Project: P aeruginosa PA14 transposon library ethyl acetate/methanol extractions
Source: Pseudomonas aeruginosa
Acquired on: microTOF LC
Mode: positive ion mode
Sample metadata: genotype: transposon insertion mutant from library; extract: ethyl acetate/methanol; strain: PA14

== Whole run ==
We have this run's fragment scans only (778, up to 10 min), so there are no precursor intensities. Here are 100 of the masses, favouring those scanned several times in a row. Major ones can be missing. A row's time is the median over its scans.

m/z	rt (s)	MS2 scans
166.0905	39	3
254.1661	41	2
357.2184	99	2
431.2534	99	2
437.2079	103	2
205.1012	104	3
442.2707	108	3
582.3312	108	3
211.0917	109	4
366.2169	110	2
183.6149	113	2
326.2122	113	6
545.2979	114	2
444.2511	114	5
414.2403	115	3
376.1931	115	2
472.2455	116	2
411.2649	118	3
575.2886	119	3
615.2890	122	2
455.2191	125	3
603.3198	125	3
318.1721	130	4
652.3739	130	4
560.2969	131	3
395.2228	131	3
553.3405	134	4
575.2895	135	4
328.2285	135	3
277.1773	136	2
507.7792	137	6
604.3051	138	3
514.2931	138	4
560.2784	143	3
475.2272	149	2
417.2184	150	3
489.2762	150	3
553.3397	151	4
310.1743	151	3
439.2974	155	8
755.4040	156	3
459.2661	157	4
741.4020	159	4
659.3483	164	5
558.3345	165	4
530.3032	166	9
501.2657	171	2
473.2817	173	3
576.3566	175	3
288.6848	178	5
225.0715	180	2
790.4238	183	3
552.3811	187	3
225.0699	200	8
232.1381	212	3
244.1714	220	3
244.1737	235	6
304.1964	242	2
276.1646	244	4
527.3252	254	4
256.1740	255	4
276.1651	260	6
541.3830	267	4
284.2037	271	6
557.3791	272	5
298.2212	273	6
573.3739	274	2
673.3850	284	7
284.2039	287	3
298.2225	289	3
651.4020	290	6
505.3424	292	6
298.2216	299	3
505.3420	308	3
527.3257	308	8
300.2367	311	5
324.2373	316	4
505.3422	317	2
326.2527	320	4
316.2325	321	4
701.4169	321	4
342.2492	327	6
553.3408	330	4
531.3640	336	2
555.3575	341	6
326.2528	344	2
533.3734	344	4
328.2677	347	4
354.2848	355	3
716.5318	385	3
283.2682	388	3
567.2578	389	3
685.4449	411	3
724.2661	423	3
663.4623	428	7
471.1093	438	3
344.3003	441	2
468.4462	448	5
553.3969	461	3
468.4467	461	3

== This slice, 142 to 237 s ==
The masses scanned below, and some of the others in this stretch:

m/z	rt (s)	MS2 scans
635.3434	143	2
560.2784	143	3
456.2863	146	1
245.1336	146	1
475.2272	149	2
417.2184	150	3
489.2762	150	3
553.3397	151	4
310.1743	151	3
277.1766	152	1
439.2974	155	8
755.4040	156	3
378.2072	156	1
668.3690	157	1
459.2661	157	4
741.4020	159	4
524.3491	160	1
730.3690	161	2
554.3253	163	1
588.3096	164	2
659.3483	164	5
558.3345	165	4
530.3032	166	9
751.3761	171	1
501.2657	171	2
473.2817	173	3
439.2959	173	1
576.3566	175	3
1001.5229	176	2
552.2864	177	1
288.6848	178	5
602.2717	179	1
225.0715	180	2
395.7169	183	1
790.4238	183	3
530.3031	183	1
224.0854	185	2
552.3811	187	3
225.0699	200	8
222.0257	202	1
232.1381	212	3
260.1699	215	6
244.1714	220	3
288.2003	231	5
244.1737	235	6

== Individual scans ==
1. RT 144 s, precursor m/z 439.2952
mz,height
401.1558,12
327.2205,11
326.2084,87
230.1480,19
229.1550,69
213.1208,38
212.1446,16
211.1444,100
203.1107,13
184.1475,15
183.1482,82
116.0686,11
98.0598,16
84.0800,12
Ion C22H39N4O5+, likely [M+H]+ of C22H38N4O5; structure open. A better scan would help confirm this.

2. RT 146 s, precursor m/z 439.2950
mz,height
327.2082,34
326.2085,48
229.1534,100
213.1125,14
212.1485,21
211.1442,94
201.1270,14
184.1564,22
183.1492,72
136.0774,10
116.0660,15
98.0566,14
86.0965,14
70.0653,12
Ion C22H39N4O5+, likely [M+H]+ of C22H38N4O5; structure open. Class: Polypeptides. A better scan would help confirm this.

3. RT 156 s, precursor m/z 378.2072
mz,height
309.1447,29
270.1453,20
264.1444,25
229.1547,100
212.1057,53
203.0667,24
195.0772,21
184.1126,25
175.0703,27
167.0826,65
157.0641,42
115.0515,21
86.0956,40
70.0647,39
Ion formula probably C19H28N3O5+. A better scan would help confirm this.

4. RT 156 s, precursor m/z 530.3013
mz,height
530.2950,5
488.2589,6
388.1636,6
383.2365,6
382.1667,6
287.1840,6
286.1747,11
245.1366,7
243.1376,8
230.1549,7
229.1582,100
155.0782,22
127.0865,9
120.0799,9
Ion C27H40N5O6+, likely [M+H]+ of C27H39N5O6; structure open. A better scan would help confirm this.
Possible structures for C27H39N5O6 [M+H]+ (probability): CCC(C)C(NC(=O)C1CCCN1C(=O)CNC(=O)C1CCCN1C(=O)C(N)Cc1ccccc1)C(=O)O, p=0.26; CC(C)CC(NC(=O)C1CCCN1C(=O)CNC(=O)C1CCCN1C(=O)C(N)Cc1ccccc1)C(=O)O (in silico), p=0.06; CCC(C)C(NC(=O)C1CCCN1C(=O)C(Cc1ccccc1)NC(=O)C1CCCN1C(=O)CN)C(=O)O, p=0.03; something else, p=0.65

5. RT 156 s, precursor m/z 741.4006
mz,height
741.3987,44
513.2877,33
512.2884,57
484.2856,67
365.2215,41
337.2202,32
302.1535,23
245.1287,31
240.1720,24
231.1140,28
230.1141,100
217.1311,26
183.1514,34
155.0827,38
[M+H]+ of C36H52N8O9; a weak lead is CCC(C)C(NC(=O)C1CCCN1C(=O)CNC(=O)C1CCCN1C(=O)C(N)Cc1ccccc1)C(=O)N1CCCC1C(=O)NC(CC(N)=O)C(=O)O or something close to it.

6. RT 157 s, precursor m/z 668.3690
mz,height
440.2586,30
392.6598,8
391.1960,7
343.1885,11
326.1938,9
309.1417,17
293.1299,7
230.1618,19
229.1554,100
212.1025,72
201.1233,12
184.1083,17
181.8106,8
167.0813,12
Ion formula probably C29H50N9O9+. A better scan would help confirm this.

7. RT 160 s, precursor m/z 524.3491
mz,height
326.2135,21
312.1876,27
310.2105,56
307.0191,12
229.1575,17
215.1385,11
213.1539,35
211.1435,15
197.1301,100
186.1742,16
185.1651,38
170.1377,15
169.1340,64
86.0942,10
Ion C26H46N5O6+, likely [M+H]+ of C26H45N5O6; structure open. A better scan would help confirm this.
Possible structures for C26H45N5O6 [M+H]+ (probability): CC(C)CC(NC(=O)C(N)C(C)C)C(=O)N1CCCC1C(=O)NC(C(=O)N1CCCC1C(=O)O)C(C)C, p=0.48; CCC(C)C(NC(=O)C(N)C(C)C)C(=O)N1CCCC1C(=O)NC(C(=O)N1CCCC1C(=O)O)C(C)C (in silico), p=0.03; something else, p=0.49

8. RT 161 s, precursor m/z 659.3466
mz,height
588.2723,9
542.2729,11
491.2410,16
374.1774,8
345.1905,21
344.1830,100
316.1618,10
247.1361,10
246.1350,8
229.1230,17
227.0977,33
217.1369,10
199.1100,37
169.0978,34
Ion C32H47N6O9+, likely [M+H]+ of C32H46N6O9; structure open. Class: Carboxylic acids and derivatives. A better scan would help confirm this.
Possible structures for C32H46N6O9 [M+H]+ (probability): CC(N)C(=O)N1CCCC1C(=O)NC(Cc1ccccc1)C(=O)N1CCCC1C(=O)NC(CCC(=O)O)C(=O)NC(C(=O)O)C(C)C (in silico), p=0.20; something else, p=0.80

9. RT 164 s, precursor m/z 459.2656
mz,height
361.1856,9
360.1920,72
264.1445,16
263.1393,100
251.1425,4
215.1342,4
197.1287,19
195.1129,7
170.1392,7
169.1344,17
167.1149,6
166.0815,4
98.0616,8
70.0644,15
Ion formula probably C24H35N4O5+. A better scan would help confirm this.
Possible structures for C24H34N4O5 [M+H]+ (probability): CC(C)C(N)C(=O)N1CCCC1C(=O)N1CCCC1C(=O)NC(Cc1ccccc1)C(=O)O (in silico), p=0.08; CC(C)C(NC(=O)C1CCCN1)C(=O)N1CCCC1C(=O)NC(Cc1ccccc1)C(=O)O (in silico), p=0.03; something else, p=0.89

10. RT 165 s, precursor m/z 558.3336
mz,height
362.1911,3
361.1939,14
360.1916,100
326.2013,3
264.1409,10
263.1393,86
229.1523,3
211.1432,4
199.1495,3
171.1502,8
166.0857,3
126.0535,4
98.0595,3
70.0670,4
Likely CC(C)C(N)C(=O)NC(C(=O)N1CCCC1C(=O)N1CCCC1C(=O)NC(Cc1ccccc1)C(=O)O)C(C)C or a close isomer (C29H43N5O6, [M+H]+). Class: Polypeptides.

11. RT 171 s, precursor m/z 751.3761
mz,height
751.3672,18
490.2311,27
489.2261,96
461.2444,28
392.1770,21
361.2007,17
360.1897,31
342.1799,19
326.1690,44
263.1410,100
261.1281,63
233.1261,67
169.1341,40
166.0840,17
Ion formula probably C38H51N6O10+. A better scan would help confirm this.
Possible structures for C38H50N6O10 [M+H]+ (probability): CC(C)C(NC(=O)C1CCCN1C(=O)C(N)Cc1ccc(O)cc1)C(=O)NC(CCC(=O)O)C(=O)N1CCCC1C(=O)NC(Cc1ccccc1)C(=O)O, p=0.49; something else, p=0.51

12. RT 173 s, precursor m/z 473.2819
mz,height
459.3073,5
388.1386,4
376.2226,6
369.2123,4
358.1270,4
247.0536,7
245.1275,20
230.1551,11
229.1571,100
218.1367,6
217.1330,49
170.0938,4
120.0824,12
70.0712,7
Ion C25H37N4O5+, likely [M+H]+ of C25H36N4O5; structure open. A better scan would help confirm this.
Possible structures for C25H36N4O5 [M+H]+ (probability): CCC(C)C(NC(=O)C1CCCN1C(=O)C(Cc1ccccc1)NC(=O)C1CCCN1)C(=O)O (in silico), p=0.14; something else, p=0.86

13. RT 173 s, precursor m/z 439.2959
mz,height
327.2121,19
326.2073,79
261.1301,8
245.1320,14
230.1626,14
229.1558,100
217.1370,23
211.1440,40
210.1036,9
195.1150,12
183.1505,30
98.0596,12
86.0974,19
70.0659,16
Ion formula probably C22H39N4O5+. A better scan would help confirm this.

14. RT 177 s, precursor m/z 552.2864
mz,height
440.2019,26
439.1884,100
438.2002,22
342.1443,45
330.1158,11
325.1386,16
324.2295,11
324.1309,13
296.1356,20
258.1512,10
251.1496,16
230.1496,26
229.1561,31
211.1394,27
Ion formula probably C27H39N5NaO6+. This ion alone may not settle the call.

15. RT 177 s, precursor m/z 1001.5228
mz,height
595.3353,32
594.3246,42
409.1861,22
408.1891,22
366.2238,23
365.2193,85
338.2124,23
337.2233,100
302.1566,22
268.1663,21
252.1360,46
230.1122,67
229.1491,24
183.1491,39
[M+H]+ of C50H68N10O12; a weak lead is CCC(C)C(NC(=O)C1CCCN1C(=O)CNC(=O)C1CCCN1C(=O)C(Cc1ccccc1)NC(=O)C1CCCN1C(=O)C(N)Cc1ccc(O)cc1)C(=O)N1CCCC1C(=O)NC(CC(N)=O)C(=O)O or something close to it. A better scan would help confirm this.
Possible structures for C50H68N10O12 [M+H]+ (probability): CCC(C)C(NC(=O)C1CCCN1C(=O)CNC(=O)C1CCCN1C(=O)C(Cc1ccccc1)NC(=O)C1CCCN1C(=O)C(N)Cc1ccc(O)cc1)C(=O)N1CCCC1C(=O)NC(CC(N)=O)C(=O)O, p=0.24; something else, p=0.76

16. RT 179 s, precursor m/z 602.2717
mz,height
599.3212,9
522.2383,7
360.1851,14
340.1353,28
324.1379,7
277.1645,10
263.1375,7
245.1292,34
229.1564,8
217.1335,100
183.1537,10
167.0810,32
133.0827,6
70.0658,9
Ion C29H40N5O7S+, likely [M+H]+ of C29H39N5O7S; structure open. A better scan would help confirm this.
Possible structures for C29H39N5O7S [M+H]+ (probability): CSCCC(NC(=O)C1CCC(=O)N1)C(=O)N1CCCC1C(=O)NC(Cc1ccccc1)C(=O)N1CCCC1C(=O)O (in silico), p=0.14; something else, p=0.86

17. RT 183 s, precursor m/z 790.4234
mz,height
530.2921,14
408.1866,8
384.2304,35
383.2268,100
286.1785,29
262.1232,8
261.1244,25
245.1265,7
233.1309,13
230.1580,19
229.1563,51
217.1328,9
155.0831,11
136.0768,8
[M+H]+ of C41H55N7O9; a weak lead is CCC(C)C(NC(=O)C1CCCN1C(=O)CNC(=O)C1CCCN1C(=O)C(Cc1ccccc1)NC(=O)C1CCCN1C(=O)C(N)Cc1ccc(O)cc1)C(=O)O or something close to it.

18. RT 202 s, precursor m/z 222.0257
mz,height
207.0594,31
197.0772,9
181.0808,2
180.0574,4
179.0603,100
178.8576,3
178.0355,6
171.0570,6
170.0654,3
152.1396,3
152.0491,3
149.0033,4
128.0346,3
Likely calcium adduct ion: CaC9H12NOS+.

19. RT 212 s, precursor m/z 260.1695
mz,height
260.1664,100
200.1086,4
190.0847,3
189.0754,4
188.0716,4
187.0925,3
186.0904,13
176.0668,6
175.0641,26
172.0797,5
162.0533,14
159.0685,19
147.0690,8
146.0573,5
Likely calcium adduct ion: CaC15H26N+.

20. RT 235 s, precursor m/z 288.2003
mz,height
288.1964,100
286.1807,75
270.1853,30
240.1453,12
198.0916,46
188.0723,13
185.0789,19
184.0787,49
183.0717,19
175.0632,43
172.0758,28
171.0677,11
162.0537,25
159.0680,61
Ion formula probably C18H26NO2+.

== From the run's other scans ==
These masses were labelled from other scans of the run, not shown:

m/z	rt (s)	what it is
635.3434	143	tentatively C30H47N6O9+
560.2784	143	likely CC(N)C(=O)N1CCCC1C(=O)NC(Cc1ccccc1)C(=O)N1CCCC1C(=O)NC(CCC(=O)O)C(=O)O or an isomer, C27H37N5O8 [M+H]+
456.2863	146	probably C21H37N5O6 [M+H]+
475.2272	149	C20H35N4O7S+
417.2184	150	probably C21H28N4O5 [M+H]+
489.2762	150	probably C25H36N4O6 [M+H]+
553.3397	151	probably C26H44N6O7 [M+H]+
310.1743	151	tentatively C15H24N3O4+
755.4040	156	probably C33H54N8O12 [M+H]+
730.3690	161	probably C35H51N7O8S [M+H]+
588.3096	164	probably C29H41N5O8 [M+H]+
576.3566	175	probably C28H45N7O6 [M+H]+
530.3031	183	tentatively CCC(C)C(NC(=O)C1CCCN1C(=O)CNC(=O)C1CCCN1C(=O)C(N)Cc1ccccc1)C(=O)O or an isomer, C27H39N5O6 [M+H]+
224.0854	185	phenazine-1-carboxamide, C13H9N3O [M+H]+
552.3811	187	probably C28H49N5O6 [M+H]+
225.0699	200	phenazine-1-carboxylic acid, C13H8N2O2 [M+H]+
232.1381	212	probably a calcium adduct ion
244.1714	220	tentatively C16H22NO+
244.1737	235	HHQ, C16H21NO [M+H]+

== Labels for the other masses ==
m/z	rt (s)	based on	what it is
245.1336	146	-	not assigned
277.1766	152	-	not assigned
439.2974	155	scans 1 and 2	probably C22H38N4O5 [M+H]+
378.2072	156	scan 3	tentatively C19H28N3O5+
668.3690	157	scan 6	tentatively C29H50N9O9+
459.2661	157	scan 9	tentatively C24H35N4O5+
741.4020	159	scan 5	tentatively CCC(C)C(NC(=O)C1CCCN1C(=O)CNC(=O)C1CCCN1C(=O)C(N)Cc1ccccc1)C(=O)N1CCCC1C(=O)NC(CC(N)=O)C(=O)O or an isomer, C36H52N8O9 [M+H]+
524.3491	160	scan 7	probably C26H45N5O6 [M+H]+
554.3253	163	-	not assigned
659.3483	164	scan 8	probably C32H46N6O9 [M+H]+
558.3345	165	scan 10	likely CC(C)C(N)C(=O)NC(C(=O)N1CCCC1C(=O)N1CCCC1C(=O)NC(Cc1ccccc1)C(=O)O)C(C)C or an isomer, C29H43N5O6 [M+H]+
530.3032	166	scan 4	probably C27H39N5O6 [M+H]+
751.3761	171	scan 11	tentatively C38H51N6O10+
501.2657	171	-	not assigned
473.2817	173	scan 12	probably C25H36N4O5 [M+H]+
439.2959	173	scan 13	tentatively C22H39N4O5+
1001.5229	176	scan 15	tentatively CCC(C)C(NC(=O)C1CCCN1C(=O)CNC(=O)C1CCCN1C(=O)C(Cc1ccccc1)NC(=O)C1CCCN1C(=O)C(N)Cc1ccc(O)cc1)C(=O)N1CCCC1C(=O)NC(CC(N)=O)C(=O)O or an isomer, C50H68N10O12 [M+H]+
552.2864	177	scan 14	tentatively C27H39N5NaO6+
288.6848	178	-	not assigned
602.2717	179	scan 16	probably C29H39N5O7S [M+H]+
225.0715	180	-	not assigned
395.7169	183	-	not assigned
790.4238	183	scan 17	tentatively CCC(C)C(NC(=O)C1CCCN1C(=O)CNC(=O)C1CCCN1C(=O)C(Cc1ccccc1)NC(=O)C1CCCN1C(=O)C(N)Cc1ccc(O)cc1)C(=O)O or an isomer, C41H55N7O9 [M+H]+
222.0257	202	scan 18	probably a calcium adduct ion
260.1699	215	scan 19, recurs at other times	probably a calcium adduct ion (perhaps background, or a peak's tail)
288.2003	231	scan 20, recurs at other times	tentatively C18H26NO2+ (perhaps background, or a peak's tail)